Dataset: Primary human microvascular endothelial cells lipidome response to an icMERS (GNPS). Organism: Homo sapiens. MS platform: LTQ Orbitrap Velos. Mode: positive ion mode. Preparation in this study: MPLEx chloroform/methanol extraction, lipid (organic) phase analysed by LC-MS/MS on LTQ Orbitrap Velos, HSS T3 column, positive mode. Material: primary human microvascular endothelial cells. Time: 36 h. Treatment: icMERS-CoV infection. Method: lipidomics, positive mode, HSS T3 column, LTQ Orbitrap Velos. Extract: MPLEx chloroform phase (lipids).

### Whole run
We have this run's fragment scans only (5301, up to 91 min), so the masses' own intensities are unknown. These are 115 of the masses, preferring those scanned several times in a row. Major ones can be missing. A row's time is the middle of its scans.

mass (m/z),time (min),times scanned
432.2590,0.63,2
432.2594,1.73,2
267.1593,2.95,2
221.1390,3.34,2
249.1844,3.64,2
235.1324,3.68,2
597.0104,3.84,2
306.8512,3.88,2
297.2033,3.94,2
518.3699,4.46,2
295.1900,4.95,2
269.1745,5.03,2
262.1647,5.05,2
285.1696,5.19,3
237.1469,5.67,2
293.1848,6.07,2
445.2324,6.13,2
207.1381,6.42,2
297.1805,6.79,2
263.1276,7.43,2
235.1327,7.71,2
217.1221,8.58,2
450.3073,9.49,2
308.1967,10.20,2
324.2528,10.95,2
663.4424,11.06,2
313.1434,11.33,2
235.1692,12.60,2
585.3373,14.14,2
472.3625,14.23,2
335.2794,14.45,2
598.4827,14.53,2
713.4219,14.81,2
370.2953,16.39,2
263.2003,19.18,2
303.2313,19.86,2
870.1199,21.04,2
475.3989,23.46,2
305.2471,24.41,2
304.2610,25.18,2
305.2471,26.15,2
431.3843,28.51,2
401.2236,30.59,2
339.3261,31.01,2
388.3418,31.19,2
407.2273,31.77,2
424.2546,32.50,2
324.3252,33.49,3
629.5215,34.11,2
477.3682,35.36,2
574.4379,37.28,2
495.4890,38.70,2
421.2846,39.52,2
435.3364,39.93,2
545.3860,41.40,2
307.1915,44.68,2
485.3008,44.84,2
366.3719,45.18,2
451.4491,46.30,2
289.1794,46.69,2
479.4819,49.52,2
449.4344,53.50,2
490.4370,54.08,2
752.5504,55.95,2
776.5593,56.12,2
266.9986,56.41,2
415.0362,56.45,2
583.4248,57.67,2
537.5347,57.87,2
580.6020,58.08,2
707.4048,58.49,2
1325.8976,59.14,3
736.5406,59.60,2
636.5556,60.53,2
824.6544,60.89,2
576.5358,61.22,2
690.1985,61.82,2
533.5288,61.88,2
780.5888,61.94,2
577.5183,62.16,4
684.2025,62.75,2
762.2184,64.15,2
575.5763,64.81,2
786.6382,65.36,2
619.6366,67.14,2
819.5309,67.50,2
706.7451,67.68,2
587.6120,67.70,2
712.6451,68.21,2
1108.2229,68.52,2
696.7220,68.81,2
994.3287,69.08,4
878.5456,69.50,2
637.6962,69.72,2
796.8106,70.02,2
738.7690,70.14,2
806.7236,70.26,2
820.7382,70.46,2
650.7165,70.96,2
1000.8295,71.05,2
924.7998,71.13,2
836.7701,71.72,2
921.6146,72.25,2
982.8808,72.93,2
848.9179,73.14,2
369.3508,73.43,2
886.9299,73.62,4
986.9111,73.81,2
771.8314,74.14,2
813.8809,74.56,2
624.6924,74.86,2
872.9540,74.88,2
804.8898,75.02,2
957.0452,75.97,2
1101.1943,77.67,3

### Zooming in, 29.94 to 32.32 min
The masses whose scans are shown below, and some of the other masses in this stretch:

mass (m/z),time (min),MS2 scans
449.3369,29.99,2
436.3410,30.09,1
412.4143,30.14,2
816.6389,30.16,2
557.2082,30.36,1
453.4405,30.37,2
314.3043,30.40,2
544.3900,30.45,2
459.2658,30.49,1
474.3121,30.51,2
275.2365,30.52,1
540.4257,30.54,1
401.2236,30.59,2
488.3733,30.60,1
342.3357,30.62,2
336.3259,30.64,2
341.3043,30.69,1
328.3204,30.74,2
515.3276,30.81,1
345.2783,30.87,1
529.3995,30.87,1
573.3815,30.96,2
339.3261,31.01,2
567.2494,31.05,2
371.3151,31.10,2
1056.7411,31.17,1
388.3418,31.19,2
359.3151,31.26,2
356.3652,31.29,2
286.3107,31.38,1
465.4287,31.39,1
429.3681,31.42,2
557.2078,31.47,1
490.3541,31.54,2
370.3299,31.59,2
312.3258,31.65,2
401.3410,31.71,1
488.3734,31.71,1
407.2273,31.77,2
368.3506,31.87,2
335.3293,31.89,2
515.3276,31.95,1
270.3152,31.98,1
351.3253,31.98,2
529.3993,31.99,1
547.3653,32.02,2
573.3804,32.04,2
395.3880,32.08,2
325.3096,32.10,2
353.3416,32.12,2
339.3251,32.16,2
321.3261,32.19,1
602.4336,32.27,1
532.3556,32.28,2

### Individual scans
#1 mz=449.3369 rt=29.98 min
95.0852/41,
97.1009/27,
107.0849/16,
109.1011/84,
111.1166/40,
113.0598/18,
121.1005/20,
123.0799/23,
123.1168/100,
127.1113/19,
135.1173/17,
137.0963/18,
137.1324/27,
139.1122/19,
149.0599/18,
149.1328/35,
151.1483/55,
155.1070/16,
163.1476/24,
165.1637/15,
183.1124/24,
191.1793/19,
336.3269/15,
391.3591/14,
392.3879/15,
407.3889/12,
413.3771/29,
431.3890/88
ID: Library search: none. No confident formula. Low-mass fragments fit 165.1637 C12H21+, 163.1476 C12H19+, 155.1070 C9H15O2+, 151.1483 C11H19+, 149.1328 C11H17+, 139.1122 C9H15O+, 137.1324 C10H17+, 137.0963 C9H13O+, 135.1173 C10H15+, 123.1168 C9H15+, 121.1005 C9H13+, 113.0598 C6H9O2+, 111.1166 C8H15+, 109.1011 C8H13+, 107.0849 C8H11+, 97.1009 C7H13+, 95.0852 C7H11+.

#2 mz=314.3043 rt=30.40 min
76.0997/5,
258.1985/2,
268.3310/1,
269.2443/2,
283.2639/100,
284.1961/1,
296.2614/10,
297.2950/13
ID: Ion formula C19H40NO2+; adduct and structure open.
Peak formulas, by exact mass: 283.2639 = C18H35O2+ loss of CH5N

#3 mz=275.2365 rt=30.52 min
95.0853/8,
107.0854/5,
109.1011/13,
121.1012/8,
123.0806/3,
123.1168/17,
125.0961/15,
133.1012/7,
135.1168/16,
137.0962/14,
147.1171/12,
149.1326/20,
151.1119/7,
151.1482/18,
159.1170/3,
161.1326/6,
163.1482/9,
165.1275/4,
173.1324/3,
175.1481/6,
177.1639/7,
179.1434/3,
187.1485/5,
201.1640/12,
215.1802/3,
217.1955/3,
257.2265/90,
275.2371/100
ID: Ion C19H31O+, likely [M+H]+ of C19H30O; structure open.
Peak formulas, by exact mass: 275.2371 = C19H31O+ precursor; 257.2265 = C19H29+ loss of H2O; 201.1640 = C15H21+ loss of C4H10O; 187.1485 = C14H19+ loss of C5H12O; 177.1639 = C13H21+ loss of C6H10O; 175.1481 = C13H19+; 165.1275 = C11H17O+; 163.1482 = C12H19+; 161.1326 = C12H17+; 151.1482 = C11H19+; 151.1119 = C10H15O+; 149.1326 = C11H17+; 147.1171 = C11H15+; 137.0962 = C9H13O+; 135.1168 = C10H15+; 133.1012 = C10H13+; 125.0961 = C8H13O+; 123.1168 = C9H15+; 121.1012 = C9H13+; 109.1011 = C8H13+; 107.0854 = C8H11+; 95.0853 = C7H11+

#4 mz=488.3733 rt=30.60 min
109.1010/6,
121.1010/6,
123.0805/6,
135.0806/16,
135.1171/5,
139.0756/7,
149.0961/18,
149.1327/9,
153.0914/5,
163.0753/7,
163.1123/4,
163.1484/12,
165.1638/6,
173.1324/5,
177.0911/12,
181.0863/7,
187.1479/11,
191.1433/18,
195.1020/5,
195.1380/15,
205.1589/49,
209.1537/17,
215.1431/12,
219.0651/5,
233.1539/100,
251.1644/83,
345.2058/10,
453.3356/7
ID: Ion formula C30H50NO4+; adduct and structure open.
Peak formulas, by exact mass: 453.3356 = C30H45O3+ loss of H2O + NH3; 345.2058 = C21H29O4+; 251.1644 = C15H23O3+; 233.1539 = C15H21O2+; 219.0651 = C12H11O4+; 215.1431 = C15H19O+; 209.1537 = C13H21O2+; 205.1589 = C14H21O+; 195.1380 = C12H19O2+; 195.1020 = C11H15O3+; 191.1433 = C13H19O+; 187.1479 = C14H19+; 181.0863 = C10H13O3+; 177.0911 = C11H13O2+; 173.1324 = C13H17+; 165.1638 = C12H21+; 163.1484 = C12H19+; 163.1123 = C11H15O+; 163.0753 = C10H11O2+; 153.0914 = C9H13O2+; 149.1327 = C11H17+; 149.0961 = C10H13O+; 139.0756 = C8H11O2+; 135.1171 = C10H15+; 135.0806 = C9H11O+; 123.0805 = C8H11O+; 121.1010 = C9H13+; 109.1010 = C8H13+

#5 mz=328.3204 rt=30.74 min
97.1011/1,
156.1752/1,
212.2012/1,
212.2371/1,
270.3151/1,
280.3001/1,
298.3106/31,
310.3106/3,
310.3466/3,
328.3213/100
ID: Ion C20H42NO2+, likely [M+H]+ of C20H41NO2; structure open.
Possible structures for C20H41NO2 [M+H]+ (probability): NAE 18:0, CCCCCCCCCCCCCCCCCC(=O)NCCO 0.24; N,N-Dimethylsphingosine, CCCCCCCCCCCCCC=CC(O)C(CO)N(C)C 0.03; none of these 0.73
Peak formulas, by exact mass: 328.3213 = C20H42NO2+ precursor; 310.3106 = C20H40NO+ loss of H2O; 298.3106 = C19H40NO+ loss of CH2O; 280.3001 = C19H38N+ loss of CH4O2

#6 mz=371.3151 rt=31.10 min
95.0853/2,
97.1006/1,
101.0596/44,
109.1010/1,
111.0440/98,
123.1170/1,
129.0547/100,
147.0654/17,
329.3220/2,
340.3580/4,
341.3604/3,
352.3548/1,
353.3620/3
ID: Tentatively Di(2-ethylhexyl) adipate, CCCCC(CC)COC(=O)CCCCC(=O)OCC(CC)CCCC (C22H42O4, [M+H]+).
Possible structures for C22H42O4 [M+H]+ (probability): Di(2-ethylhexyl) adipate, CCCCC(CC)COC(=O)CCCCC(=O)OCC(CC)CCCC 0.66; Dioctyl adipate, CCCCCCCCOC(=O)CCCCC(=O)OCCCCCCCC 0.11; none of these 0.23
Peak formulas, by exact mass: 147.0654 = C6H11O4+; 129.0547 = C6H9O3+; 111.0440 = C6H7O2+; 101.0596 = C5H9O2+

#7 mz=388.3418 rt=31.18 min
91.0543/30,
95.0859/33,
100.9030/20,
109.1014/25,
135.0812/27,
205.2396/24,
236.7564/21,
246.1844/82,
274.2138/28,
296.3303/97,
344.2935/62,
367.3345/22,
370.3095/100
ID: Ion formula probably C22H46NO4+.
Peak formulas, by exact mass: 296.3303 = C20H42N+ loss of C2H4O4; 135.0812 = C9H11O+; 109.1014 = C8H13+; 95.0859 = C7H11+; 91.0543 = C7H7+

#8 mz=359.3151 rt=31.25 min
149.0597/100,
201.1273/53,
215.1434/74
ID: Ion formula probably C21H43O4+.

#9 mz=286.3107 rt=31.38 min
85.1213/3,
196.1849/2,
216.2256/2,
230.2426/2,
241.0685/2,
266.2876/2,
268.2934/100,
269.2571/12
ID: Ion formula probably C18H40NO+.

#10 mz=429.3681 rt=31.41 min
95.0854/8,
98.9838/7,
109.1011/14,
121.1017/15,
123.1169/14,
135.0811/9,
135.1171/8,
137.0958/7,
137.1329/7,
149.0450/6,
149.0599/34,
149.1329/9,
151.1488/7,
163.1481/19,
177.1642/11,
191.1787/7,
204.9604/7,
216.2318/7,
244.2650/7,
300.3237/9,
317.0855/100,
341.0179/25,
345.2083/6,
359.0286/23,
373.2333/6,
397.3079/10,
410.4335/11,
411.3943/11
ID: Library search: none. No confident formula. Low-mass fragments fit 163.1481 C12H19+, 151.1488 C11H19+, 149.1329 C11H17+, 137.1329 C10H17+, 135.1171 C10H15+, 135.0811 C9H11O+, 123.1169 C9H15+, 121.1017 C9H13+, 109.1011 C8H13+, 95.0854 C7H11+.

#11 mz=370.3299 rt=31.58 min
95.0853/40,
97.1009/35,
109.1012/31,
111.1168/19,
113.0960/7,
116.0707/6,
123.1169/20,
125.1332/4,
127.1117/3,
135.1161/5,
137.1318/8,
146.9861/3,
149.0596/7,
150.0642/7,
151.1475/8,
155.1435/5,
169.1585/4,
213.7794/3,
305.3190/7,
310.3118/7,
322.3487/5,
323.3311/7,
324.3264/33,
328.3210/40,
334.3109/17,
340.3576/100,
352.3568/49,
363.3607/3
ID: Ion C22H44NO3+, likely [M+H]+ of C22H43NO3; structure open.
Peak formulas, by exact mass: 334.3109 = C22H40NO+ loss of 2 H2O; 328.3210 = C20H42NO2+ loss of C2H2O; 324.3264 = C21H42NO+ loss of CH2O2; 310.3118 = C20H40NO+ loss of C2H4O2; 169.1585 = C11H21O+; 155.1435 = C10H19O+; 151.1475 = C11H19+; 137.1318 = C10H17+; 135.1161 = C10H15+; 125.1332 = C9H17+; 123.1169 = C9H15+; 116.0707 = C5H10NO2+; 113.0960 = C7H13O+; 111.1168 = C8H15+; 109.1012 = C8H13+; 97.1009 = C7H13+; 95.0853 = C7H11+

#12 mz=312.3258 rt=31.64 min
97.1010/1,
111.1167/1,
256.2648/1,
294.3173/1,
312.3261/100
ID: Ion formula C20H42NO+; adduct and structure open.
Peak formulas, by exact mass: 312.3261 = C20H42NO+ precursor; 111.1167 = C8H15+; 97.1010 = C7H13+

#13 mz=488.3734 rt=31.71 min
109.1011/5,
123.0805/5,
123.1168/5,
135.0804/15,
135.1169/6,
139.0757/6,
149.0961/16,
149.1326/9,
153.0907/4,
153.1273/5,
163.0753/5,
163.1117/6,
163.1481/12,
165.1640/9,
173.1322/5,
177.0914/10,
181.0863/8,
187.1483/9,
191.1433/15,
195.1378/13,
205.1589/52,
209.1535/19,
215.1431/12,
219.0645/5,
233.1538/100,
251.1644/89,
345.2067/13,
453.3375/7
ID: Ion formula C30H50NO4+; adduct and structure open.
Peak formulas, by exact mass: 453.3375 = C30H45O3+ loss of H2O + NH3; 345.2067 = C21H29O4+; 251.1644 = C15H23O3+; 233.1538 = C15H21O2+; 219.0645 = C12H11O4+; 215.1431 = C15H19O+; 209.1535 = C13H21O2+; 205.1589 = C14H21O+; 195.1378 = C12H19O2+; 191.1433 = C13H19O+; 187.1483 = C14H19+; 181.0863 = C10H13O3+; 177.0914 = C11H13O2+; 173.1322 = C13H17+; 165.1640 = C12H21+; 163.1481 = C12H19+; 163.1117 = C11H15O+; 163.0753 = C10H11O2+; 153.1273 = C10H17O+; 153.0907 = C9H13O2+; 149.1326 = C11H17+; 149.0961 = C10H13O+; 139.0757 = C8H11O2+; 135.1169 = C10H15+; 135.0804 = C9H11O+; 123.1168 = C9H15+; 123.0805 = C8H11O+; 109.1011 = C8H13+

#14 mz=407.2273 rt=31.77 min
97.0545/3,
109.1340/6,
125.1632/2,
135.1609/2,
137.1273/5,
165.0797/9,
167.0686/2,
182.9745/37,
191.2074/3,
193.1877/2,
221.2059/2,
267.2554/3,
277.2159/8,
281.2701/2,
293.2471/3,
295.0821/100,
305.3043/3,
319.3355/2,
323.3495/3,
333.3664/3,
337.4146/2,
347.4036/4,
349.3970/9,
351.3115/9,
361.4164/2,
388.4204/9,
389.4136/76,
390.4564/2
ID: Ion formula probably C20H39O4S2+. This scan alone may not settle the call. Some main peaks are unassigned, so the spectrum may be mixed.

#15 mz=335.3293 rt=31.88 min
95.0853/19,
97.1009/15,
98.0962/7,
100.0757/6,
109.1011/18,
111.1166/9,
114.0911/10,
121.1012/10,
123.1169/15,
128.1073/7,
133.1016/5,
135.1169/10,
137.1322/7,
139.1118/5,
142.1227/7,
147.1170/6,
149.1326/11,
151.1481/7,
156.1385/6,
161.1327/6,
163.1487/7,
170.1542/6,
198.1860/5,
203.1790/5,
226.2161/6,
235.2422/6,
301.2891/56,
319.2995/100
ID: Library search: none. Formula candidates: C23H43O+ 0.44. Low-mass fragments fit 151.1481 C11H19+, 149.1326 C11H17+, 139.1118 C9H15O+, 137.1322 C10H17+, 135.1169 C10H15+, 133.1016 C10H13+, 128.1073 C7H14NO+, 123.1169 C9H15+, 121.1012 C9H13+, 111.1166 C8H15+, 109.1011 C8H13+, 100.0757 C5H10NO+, 98.0962 C6H12N+, 97.1009 C7H13+, 95.0853 C7H11+.

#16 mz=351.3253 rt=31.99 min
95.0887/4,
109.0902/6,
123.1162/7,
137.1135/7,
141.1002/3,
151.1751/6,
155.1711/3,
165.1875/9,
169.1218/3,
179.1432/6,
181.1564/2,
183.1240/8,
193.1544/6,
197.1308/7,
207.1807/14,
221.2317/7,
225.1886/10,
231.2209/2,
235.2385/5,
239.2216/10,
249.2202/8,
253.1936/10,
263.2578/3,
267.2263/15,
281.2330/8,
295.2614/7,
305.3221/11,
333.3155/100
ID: Ion C23H43O2+, likely [M+H]+ of C23H42O2; structure open.
Peak formulas, by exact mass: 333.3155 = C23H41O+ loss of H2O; 179.1432 = C12H19O+; 123.1162 = C9H15+

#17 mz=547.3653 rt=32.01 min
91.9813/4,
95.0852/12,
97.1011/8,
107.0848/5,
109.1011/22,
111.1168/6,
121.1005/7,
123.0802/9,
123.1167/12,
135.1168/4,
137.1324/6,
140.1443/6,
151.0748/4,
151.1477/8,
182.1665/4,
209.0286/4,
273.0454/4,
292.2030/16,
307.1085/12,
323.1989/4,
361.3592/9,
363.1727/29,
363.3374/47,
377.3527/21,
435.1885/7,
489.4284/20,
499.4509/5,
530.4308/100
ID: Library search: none. No confident formula. Low-mass fragments fit 151.1477 C11H19+, 137.1324 C10H17+, 123.1167 C9H15+, 121.1005 C9H13+, 111.1168 C8H15+, 109.1011 C8H13+, 107.0848 C8H11+, 97.1011 C7H13+, 95.0852 C7H11+.

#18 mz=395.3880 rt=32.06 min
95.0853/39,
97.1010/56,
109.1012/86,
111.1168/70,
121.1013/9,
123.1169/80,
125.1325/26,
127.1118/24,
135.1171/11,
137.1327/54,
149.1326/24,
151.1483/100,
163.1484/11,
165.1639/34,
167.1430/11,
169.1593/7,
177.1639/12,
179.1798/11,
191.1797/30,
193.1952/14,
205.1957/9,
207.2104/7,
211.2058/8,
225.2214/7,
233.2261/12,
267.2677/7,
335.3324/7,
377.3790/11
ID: Ion C26H51O2+, likely [M+H]+ of C26H50O2; structure open.
Peak formulas, by exact mass: 377.3790 = C26H49O+ loss of H2O; 335.3324 = C23H43O+ loss of C3H8O; 267.2677 = C18H35O+; 225.2214 = C15H29O+; 211.2058 = C14H27O+; 207.2104 = C15H27+; 205.1957 = C15H25+; 193.1952 = C14H25+; 191.1797 = C14H23+; 179.1798 = C13H23+; 177.1639 = C13H21+; 169.1593 = C11H21O+; 167.1430 = C11H19O+; 165.1639 = C12H21+; 163.1484 = C12H19+; 151.1483 = C11H19+; 149.1326 = C11H17+; 137.1327 = C10H17+; 135.1171 = C10H15+; 127.1118 = C8H15O+; 125.1325 = C9H17+; 123.1169 = C9H15+; 121.1013 = C9H13+; 111.1168 = C8H15+; 109.1012 = C8H13+; 97.1010 = C7H13+; 95.0853 = C7H11+

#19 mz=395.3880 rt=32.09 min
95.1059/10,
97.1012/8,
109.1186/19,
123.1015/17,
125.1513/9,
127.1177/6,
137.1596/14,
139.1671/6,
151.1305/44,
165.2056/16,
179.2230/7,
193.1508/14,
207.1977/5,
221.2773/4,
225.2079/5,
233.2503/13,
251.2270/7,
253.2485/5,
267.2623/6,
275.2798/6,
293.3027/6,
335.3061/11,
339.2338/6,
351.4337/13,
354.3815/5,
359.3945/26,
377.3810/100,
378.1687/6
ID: Ion formula C26H51O2+; adduct and structure open. This scan alone may not settle the call. Some main peaks are unassigned, so the spectrum may be mixed.

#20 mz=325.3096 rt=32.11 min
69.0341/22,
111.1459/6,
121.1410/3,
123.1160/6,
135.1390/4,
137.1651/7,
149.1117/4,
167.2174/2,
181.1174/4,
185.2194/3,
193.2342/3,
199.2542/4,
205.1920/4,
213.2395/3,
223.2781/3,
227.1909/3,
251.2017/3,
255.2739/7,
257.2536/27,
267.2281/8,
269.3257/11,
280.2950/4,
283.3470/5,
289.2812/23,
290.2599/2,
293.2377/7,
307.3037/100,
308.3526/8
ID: Ion formula probably C21H41O2+. This scan alone may not settle the call.

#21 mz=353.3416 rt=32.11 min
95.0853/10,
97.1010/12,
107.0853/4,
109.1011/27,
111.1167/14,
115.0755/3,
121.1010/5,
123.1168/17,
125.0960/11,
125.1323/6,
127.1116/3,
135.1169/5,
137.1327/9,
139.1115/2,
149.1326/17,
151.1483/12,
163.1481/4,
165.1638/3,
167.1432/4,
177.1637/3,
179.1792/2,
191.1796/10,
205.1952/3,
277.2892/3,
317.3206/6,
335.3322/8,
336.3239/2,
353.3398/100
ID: Ion C23H45O2+, likely [M+H]+ of C23H44O2; structure open.
Peak formulas, by exact mass: 353.3398 = C23H45O2+ precursor; 335.3322 = C23H43O+ loss of H2O; 317.3206 = C23H41+ loss of 2 H2O; 277.2892 = C20H37+ loss of C3H8O2; 191.1796 = C14H23+; 179.1792 = C13H23+; 177.1637 = C13H21+; 167.1432 = C11H19O+; 165.1638 = C12H21+; 163.1481 = C12H19+; 151.1483 = C11H19+; 149.1326 = C11H17+; 139.1115 = C9H15O+; 137.1327 = C10H17+; 135.1169 = C10H15+; 127.1116 = C8H15O+; 125.1323 = C9H17+; 125.0960 = C8H13O+; 123.1168 = C9H15+; 121.1010 = C9H13+; 115.0755 = C6H11O2+; 111.1167 = C8H15+; 109.1011 = C8H13+; 107.0853 = C8H11+; 97.1010 = C7H13+; 95.0853 = C7H11+

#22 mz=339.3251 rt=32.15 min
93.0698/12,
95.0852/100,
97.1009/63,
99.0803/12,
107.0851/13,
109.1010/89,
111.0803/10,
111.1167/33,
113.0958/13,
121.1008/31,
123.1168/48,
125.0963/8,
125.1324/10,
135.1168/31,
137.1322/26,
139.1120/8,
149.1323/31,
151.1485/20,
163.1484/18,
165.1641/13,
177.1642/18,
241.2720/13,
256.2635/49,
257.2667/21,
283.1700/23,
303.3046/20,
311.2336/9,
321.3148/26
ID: Ion C22H43O2+, likely [M+H]+ of C22H42O2; structure open.
Peak formulas, by exact mass: 321.3148 = C22H41O+ loss of H2O; 303.3046 = C22H39+ loss of 2 H2O; 177.1642 = C13H21+; 165.1641 = C12H21+; 163.1484 = C12H19+; 151.1485 = C11H19+; 149.1323 = C11H17+; 139.1120 = C9H15O+; 137.1322 = C10H17+; 135.1168 = C10H15+; 125.1324 = C9H17+; 125.0963 = C8H13O+; 123.1168 = C9H15+; 121.1008 = C9H13+; 113.0958 = C7H13O+; 111.1167 = C8H15+; 111.0803 = C7H11O+; 109.1010 = C8H13+; 107.0851 = C8H11+; 99.0803 = C6H11O+; 97.1009 = C7H13+; 95.0852 = C7H11+; 93.0698 = C7H9+

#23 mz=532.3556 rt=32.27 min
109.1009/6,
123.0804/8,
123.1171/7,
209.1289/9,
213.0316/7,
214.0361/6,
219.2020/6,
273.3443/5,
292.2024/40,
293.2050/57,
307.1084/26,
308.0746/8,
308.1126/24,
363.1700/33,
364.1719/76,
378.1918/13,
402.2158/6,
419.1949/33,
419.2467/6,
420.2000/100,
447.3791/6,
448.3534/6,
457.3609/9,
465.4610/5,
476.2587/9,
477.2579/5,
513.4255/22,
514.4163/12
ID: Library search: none. No confident formula. Low-mass fragments fit 123.1171 C9H15+, 123.0804 C8H11O+, 109.1009 C8H13+.

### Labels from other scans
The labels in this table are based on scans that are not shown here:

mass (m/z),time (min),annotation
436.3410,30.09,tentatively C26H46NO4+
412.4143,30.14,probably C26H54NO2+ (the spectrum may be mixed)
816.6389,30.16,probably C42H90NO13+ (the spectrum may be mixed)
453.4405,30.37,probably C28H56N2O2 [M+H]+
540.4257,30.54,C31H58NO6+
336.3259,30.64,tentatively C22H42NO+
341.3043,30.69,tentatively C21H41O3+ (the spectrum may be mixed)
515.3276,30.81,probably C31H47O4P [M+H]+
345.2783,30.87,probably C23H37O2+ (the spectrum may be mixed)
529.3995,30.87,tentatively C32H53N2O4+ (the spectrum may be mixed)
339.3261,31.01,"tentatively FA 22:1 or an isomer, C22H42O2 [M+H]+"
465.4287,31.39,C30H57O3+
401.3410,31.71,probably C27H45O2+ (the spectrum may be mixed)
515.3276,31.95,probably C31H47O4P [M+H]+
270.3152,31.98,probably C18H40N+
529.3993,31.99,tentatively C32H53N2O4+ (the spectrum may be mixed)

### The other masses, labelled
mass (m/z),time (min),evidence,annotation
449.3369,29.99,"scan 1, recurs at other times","unknown (perhaps background, or a peak's tail)"
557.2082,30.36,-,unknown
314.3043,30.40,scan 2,C19H40NO2+
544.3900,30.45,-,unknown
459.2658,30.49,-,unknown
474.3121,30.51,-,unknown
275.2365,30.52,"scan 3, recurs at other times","probably C19H30O [M+H]+ (perhaps background, or a peak's tail)"
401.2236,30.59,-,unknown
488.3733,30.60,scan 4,C30H50NO4+
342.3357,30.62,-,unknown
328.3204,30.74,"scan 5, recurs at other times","probably C20H41NO2 [M+H]+ (perhaps background, or a peak's tail)"
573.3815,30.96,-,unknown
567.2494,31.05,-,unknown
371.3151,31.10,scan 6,"tentatively Di(2-ethylhexyl) adipate, C22H42O4 [M+H]+, usually a lab contaminant"
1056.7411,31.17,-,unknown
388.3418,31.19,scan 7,tentatively C22H46NO4+
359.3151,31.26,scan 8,tentatively C21H43O4+
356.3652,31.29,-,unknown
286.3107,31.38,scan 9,tentatively C18H40NO+
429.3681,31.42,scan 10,unknown
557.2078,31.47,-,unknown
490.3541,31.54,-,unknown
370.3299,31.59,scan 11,probably C22H43NO3 [M+H]+
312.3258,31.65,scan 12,C20H42NO+
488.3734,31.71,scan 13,C30H50NO4+
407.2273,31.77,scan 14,tentatively C20H39O4S2+ (the spectrum may be mixed)
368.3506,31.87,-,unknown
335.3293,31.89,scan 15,unknown
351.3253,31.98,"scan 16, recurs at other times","probably C23H42O2 [M+H]+ (perhaps background, or a peak's tail)"
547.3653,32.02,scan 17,unknown
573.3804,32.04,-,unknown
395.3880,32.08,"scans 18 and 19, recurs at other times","probably C26H50O2 [M+H]+ (perhaps background, or a peak's tail)"
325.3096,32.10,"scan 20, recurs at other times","tentatively C21H41O2+ (perhaps background, or a peak's tail)"
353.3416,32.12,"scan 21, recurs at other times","probably C23H44O2 [M+H]+ (perhaps background, or a peak's tail)"
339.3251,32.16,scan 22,probably C22H42O2 [M+H]+
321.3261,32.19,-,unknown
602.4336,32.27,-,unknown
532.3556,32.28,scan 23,unknown